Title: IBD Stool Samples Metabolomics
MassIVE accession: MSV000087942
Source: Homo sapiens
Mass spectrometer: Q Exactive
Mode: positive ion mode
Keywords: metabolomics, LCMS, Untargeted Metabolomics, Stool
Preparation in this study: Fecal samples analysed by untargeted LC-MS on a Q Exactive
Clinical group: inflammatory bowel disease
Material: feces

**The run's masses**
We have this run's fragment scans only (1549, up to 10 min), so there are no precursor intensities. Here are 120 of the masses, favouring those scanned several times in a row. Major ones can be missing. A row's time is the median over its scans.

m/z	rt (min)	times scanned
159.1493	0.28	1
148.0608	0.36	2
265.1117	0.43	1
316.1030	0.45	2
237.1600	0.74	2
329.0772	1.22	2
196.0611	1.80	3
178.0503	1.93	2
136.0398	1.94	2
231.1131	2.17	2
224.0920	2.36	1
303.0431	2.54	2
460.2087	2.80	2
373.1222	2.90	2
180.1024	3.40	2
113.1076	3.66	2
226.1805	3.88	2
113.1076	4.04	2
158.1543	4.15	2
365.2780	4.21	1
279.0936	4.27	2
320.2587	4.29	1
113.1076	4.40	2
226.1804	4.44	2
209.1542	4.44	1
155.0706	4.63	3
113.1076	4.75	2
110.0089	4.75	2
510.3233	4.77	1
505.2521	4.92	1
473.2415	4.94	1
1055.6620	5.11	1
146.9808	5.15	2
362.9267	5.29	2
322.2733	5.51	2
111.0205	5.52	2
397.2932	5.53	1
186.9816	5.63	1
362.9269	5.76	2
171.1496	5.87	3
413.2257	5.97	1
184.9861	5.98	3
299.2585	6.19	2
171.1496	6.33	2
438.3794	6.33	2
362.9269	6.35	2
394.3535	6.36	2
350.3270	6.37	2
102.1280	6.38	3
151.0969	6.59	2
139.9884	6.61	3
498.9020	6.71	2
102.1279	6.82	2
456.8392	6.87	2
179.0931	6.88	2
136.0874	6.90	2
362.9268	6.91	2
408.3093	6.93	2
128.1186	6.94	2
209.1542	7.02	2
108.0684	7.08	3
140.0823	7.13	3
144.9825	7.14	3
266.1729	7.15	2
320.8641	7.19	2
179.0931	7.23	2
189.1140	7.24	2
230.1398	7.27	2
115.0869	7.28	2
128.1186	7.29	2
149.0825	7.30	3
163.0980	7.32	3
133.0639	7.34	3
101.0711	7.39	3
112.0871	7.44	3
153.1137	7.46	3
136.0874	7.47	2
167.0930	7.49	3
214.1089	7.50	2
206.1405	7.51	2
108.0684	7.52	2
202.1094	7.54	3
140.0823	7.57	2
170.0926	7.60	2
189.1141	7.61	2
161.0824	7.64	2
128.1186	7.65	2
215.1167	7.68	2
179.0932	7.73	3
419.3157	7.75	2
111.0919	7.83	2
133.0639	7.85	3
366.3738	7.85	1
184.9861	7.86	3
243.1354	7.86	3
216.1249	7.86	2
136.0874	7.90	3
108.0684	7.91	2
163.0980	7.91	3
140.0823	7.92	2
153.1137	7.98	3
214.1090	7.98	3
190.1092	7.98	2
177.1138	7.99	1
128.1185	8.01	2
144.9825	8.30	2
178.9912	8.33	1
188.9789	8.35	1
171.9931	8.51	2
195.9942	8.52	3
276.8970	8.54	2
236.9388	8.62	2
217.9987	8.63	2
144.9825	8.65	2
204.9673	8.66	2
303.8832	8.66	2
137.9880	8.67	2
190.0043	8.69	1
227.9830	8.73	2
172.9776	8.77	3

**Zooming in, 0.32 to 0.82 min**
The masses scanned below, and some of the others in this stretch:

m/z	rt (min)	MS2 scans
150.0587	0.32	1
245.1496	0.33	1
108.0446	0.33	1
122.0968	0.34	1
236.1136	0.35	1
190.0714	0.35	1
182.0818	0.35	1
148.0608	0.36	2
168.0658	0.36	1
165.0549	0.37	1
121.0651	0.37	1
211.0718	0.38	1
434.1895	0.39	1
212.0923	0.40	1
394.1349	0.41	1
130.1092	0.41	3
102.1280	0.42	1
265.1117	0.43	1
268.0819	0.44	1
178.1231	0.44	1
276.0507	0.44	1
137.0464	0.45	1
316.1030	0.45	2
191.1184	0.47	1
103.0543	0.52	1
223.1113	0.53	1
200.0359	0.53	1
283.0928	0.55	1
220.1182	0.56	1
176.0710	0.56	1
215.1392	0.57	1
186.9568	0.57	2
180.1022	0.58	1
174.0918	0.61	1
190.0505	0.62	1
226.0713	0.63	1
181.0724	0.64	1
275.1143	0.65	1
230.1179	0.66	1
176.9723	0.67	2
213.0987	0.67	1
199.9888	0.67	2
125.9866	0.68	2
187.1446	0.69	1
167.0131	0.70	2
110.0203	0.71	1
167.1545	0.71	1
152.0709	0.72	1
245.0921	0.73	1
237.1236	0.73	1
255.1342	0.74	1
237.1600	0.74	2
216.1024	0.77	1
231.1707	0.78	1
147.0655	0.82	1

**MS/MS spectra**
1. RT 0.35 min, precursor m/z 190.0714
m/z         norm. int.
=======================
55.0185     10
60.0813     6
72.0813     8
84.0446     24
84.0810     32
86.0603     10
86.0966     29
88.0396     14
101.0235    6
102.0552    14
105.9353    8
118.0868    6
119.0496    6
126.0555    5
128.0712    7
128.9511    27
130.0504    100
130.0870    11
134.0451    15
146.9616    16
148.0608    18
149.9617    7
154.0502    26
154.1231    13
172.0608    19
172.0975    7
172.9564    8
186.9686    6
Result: Likely N-acetyl-dl-glutamic acid, CC(=O)NC(CCC(=O)O)C(=O)O (C7H11NO5, [M+H]+). Likely class: Carboxylic acids and derivatives.
Candidates for C7H11NO5 [M+H]+, with the chance of each:
- 0.80 N-acetyl-dl-glutamic acid, CC(=O)NC(CCC(=O)O)C(=O)O
- 0.20 something else
Fragment ions:
- 55.0185 = C3H3O+
- 60.0813 = C3H10N+
- 72.0813 = C4H10N+
- 84.0446 = C4H6NO+
- 84.0810 = C5H10N+
- 86.0603 = C4H8NO+
- 88.0396 = C3H6NO2+
- 101.0235 = C4H5O3+ loss of C3H7NO2
- 102.0552 = C4H8NO2+ loss of C3H4O3
- 118.0868 = C5H12NO2+ loss of C2O3
- 126.0555 = C6H8NO2+ loss of CH2O2 + H2O
- 128.0712 = C6H10NO2+ loss of CH2O3
- 130.0504 = C5H8NO3+ (*CC(NC(C)=O)C(=O)O)
- 134.0451 = C4H8NO4+ loss of C3H4O
- 148.0608 = C5H10NO4+ loss of C2H2O
- 154.0502 = C7H8NO3+ loss of 2 H2O
- 172.0608 = C7H10NO4+ loss of H2O

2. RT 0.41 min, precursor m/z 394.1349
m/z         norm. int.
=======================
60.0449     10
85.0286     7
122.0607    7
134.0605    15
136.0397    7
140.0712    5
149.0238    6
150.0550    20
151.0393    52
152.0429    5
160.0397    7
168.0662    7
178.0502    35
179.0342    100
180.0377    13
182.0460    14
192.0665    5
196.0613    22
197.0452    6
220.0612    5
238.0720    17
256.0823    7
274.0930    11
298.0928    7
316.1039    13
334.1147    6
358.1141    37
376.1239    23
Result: [M+H]+ of C15H23NO11; a weak lead is CC(=O)NC1C(O)CC(O)(C(=O)O)OC1C(OC(C)=O)C(O)COC(C)=O or something close to it.
Candidates for C15H23NO11 [M+H]+, with the chance of each:
- 0.37 CC(=O)NC1C(O)CC(O)(C(=O)O)OC1C(OC(C)=O)C(O)COC(C)=O
- 0.14 CC(=O)NC1C(O)CC(O)(C(=O)O)OC1C(O)C(COC(C)=O)OC(C)=O
- 0.06 CC(=O)NC(C(O)CC(=O)C(=O)O)C(O)C(OC(C)=O)C(O)COC(C)=O
- 0.04 CC(=O)NC(C(O)CC(=O)C(=O)O)C(O)C(O)C(COC(C)=O)OC(C)=O
- 0.39 something else
Fragment ions:
- 60.0449 = C2H6NO+
- 85.0286 = C4H5O2+
- 122.0607 = C7H8NO+
- 134.0605 = C8H8NO+
- 136.0397 = C7H6NO2+
- 140.0712 = C7H10NO2+
- 149.0238 = C8H5O3+
- 150.0550 = C8H8NO2+
- 151.0393 = C8H7O3+
- 160.0397 = C9H6NO2+
- 168.0662 = C8H10NO3+
- 178.0502 = C9H8NO3+
- 179.0342 = C9H7O4+
- 182.0460 = C8H8NO4+
- 192.0665 = C10H10NO3+
- 196.0613 = C9H10NO4+
- 197.0452 = C9H9O5+
- 256.0823 = C11H14NO6+
- 274.0930 = C11H16NO7+
- 298.0928 = C13H16NO7+
- 316.1039 = C13H18NO8+ loss of C2H6O3
- 334.1147 = C13H20NO9+ loss of C2H4O2
- 358.1141 = C15H20NO9+ loss of 2 H2O
- 376.1239 = C15H22NO10+ loss of H2O

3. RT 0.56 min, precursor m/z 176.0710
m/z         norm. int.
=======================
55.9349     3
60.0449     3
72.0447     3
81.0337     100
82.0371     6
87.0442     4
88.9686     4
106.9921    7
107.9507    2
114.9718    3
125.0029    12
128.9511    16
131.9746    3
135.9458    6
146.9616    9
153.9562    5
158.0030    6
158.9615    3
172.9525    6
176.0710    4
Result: Ion formula probably C10H10NO2+.
Fragment ions:
- 81.0337 = C5H5O+ loss of C5H5NO
- 176.0710 = precursor

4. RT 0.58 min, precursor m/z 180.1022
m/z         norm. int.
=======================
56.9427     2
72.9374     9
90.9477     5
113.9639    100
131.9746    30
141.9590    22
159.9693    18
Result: Likely inorganic or metal-containing ion.

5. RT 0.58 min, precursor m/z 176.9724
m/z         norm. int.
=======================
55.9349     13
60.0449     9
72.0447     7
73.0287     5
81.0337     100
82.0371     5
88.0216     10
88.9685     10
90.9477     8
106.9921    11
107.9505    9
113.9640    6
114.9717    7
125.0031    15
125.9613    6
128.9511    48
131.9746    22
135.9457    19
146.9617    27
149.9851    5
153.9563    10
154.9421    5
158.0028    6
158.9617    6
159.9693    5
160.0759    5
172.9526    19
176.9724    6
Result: Likely inorganic or metal-containing ion.

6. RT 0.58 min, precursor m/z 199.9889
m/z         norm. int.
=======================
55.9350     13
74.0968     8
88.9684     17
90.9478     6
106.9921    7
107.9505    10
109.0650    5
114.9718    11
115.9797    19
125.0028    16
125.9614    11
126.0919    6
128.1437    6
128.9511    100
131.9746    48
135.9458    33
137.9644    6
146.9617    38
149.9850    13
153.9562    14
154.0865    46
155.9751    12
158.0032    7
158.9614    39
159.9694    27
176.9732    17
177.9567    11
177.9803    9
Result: Likely inorganic or metal-containing ion.

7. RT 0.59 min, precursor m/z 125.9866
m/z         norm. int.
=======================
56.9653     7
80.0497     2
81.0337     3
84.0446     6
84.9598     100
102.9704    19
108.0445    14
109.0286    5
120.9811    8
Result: Probably not a sample metabolite as such: calcium adduct ion, CaC3H4NO2+.

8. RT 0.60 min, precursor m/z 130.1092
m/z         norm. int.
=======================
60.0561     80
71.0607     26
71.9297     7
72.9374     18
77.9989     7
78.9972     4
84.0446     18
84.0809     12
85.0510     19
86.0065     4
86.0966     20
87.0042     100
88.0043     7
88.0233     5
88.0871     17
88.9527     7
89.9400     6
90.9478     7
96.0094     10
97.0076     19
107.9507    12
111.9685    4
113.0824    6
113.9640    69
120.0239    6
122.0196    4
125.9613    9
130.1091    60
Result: Likely formula C4H11N5 ([M+H]+, ion C4H12N5+). Much of the strong signal is not assigned to this ion.

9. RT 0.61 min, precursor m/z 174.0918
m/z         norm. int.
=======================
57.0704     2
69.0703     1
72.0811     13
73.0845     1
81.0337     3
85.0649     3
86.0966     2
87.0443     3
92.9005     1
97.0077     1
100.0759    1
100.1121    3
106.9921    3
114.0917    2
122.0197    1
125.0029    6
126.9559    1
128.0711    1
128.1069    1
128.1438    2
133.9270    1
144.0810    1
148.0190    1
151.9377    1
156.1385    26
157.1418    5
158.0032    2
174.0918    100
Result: Ion formula probably C11H12NO+. A better scan would help confirm this.

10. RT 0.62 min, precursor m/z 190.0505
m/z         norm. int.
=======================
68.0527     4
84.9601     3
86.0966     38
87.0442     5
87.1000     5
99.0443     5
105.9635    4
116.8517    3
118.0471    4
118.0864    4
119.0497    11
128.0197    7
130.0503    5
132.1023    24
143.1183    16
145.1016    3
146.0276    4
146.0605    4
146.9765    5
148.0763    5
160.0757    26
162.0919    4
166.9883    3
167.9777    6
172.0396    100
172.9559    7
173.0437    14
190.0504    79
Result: Ion formula probably C10H8NO3+.

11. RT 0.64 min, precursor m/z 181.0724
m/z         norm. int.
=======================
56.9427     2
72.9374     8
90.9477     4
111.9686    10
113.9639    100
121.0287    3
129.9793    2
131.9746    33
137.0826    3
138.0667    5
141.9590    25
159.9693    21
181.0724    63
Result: Composition C7H9N4O2+; not identified further. Much of the strong signal is not assigned to this ion.

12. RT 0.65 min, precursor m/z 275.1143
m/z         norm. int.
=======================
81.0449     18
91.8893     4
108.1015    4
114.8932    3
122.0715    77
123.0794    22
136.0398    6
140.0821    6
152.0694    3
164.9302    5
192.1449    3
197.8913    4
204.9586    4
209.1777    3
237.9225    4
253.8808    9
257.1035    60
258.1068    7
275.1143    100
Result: Likely formula C13H14N4O3 ([M+H]+, ion C13H15N4O3+). Likely class: Benzene and substituted derivatives.
Candidates for C13H14N4O3 [M+H]+, with the chance of each:
- 0.10 Cc1ncc(CNc2cc(C(=O)O)ccc2O)c(N)n1 (in silico)
- 0.90 something else
Fragment ions:
- 81.0449 = C4H5N2+
- 122.0715 = C6H8N3+
- 123.0794 = C6H9N3+•
- 136.0398 = C7H6NO2+
- 140.0821 = C6H10N3O+
- 257.1035 = C13H13N4O2+ loss of H2O
- 275.1143 = precursor

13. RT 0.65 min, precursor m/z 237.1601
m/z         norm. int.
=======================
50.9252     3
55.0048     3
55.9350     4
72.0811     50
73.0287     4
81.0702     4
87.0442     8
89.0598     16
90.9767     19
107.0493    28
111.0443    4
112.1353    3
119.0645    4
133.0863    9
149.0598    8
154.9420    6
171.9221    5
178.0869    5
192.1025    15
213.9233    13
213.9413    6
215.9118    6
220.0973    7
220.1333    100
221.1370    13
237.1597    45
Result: [M+H]+ of C13H20N2O2; best candidate, uncertain: N-(4-aminobutyl)-3-(4-hydroxyphenyl)propanimidic acid, NCCCCNC(=O)CCc1ccc(O)cc1.
Candidates for C13H20N2O2 [M+H]+, with the chance of each:
- 0.66 N-(4-aminobutyl)-3-(4-hydroxyphenyl)propanimidic acid, NCCCCNC(=O)CCc1ccc(O)cc1
- 0.34 something else
Fragment ions:
- 72.0811 = C4H10N+
- 73.0287 = C3H5O2+
- 81.0702 = C6H9+
- 87.0442 = C4H7O2+
- 107.0493 = C7H7O+
- 111.0443 = C6H7O2+
- 149.0598 = C9H9O2+ loss of C4H12N2
- 178.0869 = C10H12NO2+ loss of C3H9N
- 192.1025 = C11H14NO2+ loss of C2H7N
- 220.1333 = C13H18NO2+ loss of NH3
- 237.1597 = precursor

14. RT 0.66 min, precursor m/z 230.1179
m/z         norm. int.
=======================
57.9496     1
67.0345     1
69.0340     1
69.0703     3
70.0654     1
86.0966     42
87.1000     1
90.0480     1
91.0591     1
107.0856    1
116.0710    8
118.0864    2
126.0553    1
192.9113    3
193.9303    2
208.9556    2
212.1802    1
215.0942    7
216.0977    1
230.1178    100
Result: Likely formula C14H15NO2 ([M+H]+, ion C14H16NO2+).

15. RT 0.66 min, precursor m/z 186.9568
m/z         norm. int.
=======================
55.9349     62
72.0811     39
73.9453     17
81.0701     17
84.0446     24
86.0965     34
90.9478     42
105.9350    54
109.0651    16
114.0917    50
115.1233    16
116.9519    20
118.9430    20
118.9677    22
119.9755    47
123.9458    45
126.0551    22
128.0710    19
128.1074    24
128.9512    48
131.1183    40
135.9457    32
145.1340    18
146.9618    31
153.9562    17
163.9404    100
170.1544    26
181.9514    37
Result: Likely inorganic or metal-containing ion.

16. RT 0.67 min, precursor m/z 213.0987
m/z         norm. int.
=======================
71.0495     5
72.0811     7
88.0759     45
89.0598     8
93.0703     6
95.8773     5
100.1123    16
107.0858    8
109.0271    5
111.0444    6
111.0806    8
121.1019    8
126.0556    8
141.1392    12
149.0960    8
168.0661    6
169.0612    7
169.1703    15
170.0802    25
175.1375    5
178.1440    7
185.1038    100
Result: Ion formula probably C8H13N4O3+.
Fragment ions:
- 71.0495 = C4H7O+
- 72.0811 = C4H10N+
- 88.0759 = C4H10NO+
- 89.0598 = C4H9O2+
- 111.0444 = C6H7O2+
- 126.0556 = C6H8NO2+ loss of C2H5N3O
- 169.0612 = C7H9N2O3+ loss of CH4N2
- 170.0802 = C6H10N4O2+•
- 185.1038 = C7H13N4O2+ loss of CO

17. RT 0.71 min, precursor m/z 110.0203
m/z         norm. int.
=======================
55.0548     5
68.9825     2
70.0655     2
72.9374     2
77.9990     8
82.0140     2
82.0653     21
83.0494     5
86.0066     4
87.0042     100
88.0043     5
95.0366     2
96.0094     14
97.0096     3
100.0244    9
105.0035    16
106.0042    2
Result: Likely inorganic or metal-containing ion.

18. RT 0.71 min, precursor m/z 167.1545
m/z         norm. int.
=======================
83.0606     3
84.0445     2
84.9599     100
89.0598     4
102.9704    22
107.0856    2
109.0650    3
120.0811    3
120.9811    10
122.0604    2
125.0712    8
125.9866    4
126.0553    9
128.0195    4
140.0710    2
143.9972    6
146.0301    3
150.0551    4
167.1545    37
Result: Ion formula probably C10H19N2+. This ion alone may not settle the call. Much of the strong signal is not assigned to this ion.

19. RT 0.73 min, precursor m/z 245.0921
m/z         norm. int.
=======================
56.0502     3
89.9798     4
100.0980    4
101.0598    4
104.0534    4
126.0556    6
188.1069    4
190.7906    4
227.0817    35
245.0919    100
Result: Likely formula C13H12N2O3 ([M+H]+, ion C13H13N2O3+).
Candidates for C13H12N2O3 [M+H]+, with the chance of each:
- 0.11 3-methyl-2-(5-methylpyrimidin-2-yl)oxybenzoic acid, Cc1cnc(Oc2c(C)cccc2C(=O)O)nc1
- 0.89 something else
Fragment ions:
- 56.0502 = C3H6N+
- 101.0598 = C5H9O2+
- 126.0556 = C6H8NO2+
- 227.0817 = C13H11N2O2+ loss of H2O
- 245.0919 = precursor

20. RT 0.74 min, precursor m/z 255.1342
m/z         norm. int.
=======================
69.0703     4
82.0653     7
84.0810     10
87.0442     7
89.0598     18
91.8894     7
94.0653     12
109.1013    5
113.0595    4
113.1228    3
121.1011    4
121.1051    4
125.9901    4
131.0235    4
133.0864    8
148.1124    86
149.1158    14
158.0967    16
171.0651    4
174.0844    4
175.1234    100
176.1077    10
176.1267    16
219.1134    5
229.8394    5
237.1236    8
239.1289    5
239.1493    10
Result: [M+H]+ of C12H18N2O4; best candidate, uncertain: pyrraline, NC(CCCCn1c(C=O)ccc1CO)C(=O)O. Likely class: Carboxylic acids and derivatives.
Candidates for C12H18N2O4 [M+H]+, with the chance of each:
- 0.54 pyrraline, NC(CCCCn1c(C=O)ccc1CO)C(=O)O
- 0.46 something else
Fragment ions:
- 82.0653 = C5H8N+
- 84.0810 = C5H10N+
- 87.0442 = C4H7O2+
- 89.0598 = C4H9O2+
- 94.0653 = C6H8N+
- 109.1013 = C8H13+
- 133.0864 = C6H13O3+
- 148.1124 = C10H14N+
- 158.0967 = C11H12N+
- 171.0651 = C8H11O4+ loss of C4H8N2
- 175.1234 = C11H15N2+ loss of CH4O4
- 176.1077 = C11H14NO+ loss of CH5NO3
- 219.1134 = C12H15N2O2+ loss of 2 H2O
- 237.1236 = C12H17N2O3+ loss of H2O

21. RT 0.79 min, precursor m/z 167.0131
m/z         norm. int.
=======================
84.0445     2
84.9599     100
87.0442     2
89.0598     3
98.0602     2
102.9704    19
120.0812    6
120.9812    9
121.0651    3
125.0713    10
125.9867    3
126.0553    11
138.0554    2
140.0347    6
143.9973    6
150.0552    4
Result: Probably not a sample metabolite as such: calcium adduct ion, CaC5H7N2O2+.

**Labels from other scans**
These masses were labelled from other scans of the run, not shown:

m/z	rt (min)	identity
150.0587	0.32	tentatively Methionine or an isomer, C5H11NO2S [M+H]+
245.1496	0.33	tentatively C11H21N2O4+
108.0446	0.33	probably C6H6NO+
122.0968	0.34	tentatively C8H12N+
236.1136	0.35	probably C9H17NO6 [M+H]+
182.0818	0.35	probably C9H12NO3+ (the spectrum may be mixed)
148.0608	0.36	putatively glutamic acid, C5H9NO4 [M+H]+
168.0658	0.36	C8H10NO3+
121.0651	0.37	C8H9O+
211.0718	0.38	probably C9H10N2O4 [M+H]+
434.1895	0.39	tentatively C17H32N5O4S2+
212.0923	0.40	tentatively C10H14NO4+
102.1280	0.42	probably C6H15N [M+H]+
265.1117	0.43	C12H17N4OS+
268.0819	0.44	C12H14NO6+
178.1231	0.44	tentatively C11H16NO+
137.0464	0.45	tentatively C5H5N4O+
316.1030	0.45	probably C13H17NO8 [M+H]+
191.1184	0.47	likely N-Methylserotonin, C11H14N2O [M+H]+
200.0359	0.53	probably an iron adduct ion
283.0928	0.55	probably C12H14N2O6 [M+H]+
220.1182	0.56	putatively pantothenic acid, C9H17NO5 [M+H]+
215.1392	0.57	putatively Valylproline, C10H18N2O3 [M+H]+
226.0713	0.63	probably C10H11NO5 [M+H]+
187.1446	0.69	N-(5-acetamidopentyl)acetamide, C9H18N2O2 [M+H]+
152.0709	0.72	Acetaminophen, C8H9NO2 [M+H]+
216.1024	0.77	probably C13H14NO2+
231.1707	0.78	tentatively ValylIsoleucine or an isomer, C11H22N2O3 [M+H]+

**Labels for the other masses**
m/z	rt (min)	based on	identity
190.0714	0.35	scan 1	likely N-acetyl-dl-glutamic acid, C7H11NO5 [M+H]+
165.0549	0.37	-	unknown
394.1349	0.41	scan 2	tentatively CC(=O)NC1C(O)CC(O)(C(=O)O)OC1C(OC(C)=O)C(O)COC(C)=O or an isomer, C15H23NO11 [M+H]+
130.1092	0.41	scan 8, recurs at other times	probably C4H11N5 [M+H]+ (the spectrum may be mixed) (perhaps background, or a peak's tail)
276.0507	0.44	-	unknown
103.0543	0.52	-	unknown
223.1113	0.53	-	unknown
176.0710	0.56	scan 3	tentatively C10H10NO2+
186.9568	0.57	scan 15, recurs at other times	probably an inorganic or metal-containing ion (perhaps background, or a peak's tail)
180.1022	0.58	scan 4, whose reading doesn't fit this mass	unknown
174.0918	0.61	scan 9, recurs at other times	tentatively C11H12NO+ (perhaps background, or a peak's tail)
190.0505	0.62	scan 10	tentatively C10H8NO3+
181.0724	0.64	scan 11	probably C7H9N4O2+ (the spectrum may be mixed)
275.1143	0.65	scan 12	probably C13H14N4O3 [M+H]+
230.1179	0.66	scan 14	probably C14H15NO2 [M+H]+
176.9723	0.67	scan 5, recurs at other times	probably an inorganic or metal-containing ion (perhaps background, or a peak's tail)
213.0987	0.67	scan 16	tentatively C8H13N4O3+
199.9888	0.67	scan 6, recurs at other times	probably an inorganic or metal-containing ion (perhaps background, or a peak's tail)
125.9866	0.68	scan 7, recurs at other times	probably a calcium adduct ion (perhaps background, or a peak's tail)
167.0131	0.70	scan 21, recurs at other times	probably a calcium adduct ion (perhaps background, or a peak's tail)
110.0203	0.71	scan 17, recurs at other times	probably an inorganic or metal-containing ion (perhaps background, or a peak's tail)
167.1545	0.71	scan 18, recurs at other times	tentatively C10H19N2+ (the spectrum may be mixed) (perhaps background, or a peak's tail)
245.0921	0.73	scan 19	probably C13H12N2O3 [M+H]+
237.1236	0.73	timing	probably [M+H-H2O]+ of the molecule that gives 255.1342 (tentatively pyrraline)
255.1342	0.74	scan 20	tentatively pyrraline, C12H18N2O4 [M+H]+
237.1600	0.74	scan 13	tentatively N-(4-aminobutyl)-3-(4-hydroxyphenyl)propanimidic acid, C13H20N2O2 [M+H]+
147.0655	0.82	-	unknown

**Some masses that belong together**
- At 0.74 min, 2 masses probably come from one molecule, tentatively pyrraline (C12H18N2O4): 255.1342 [M+H]+ and 237.1236 [M+H-H2O]+.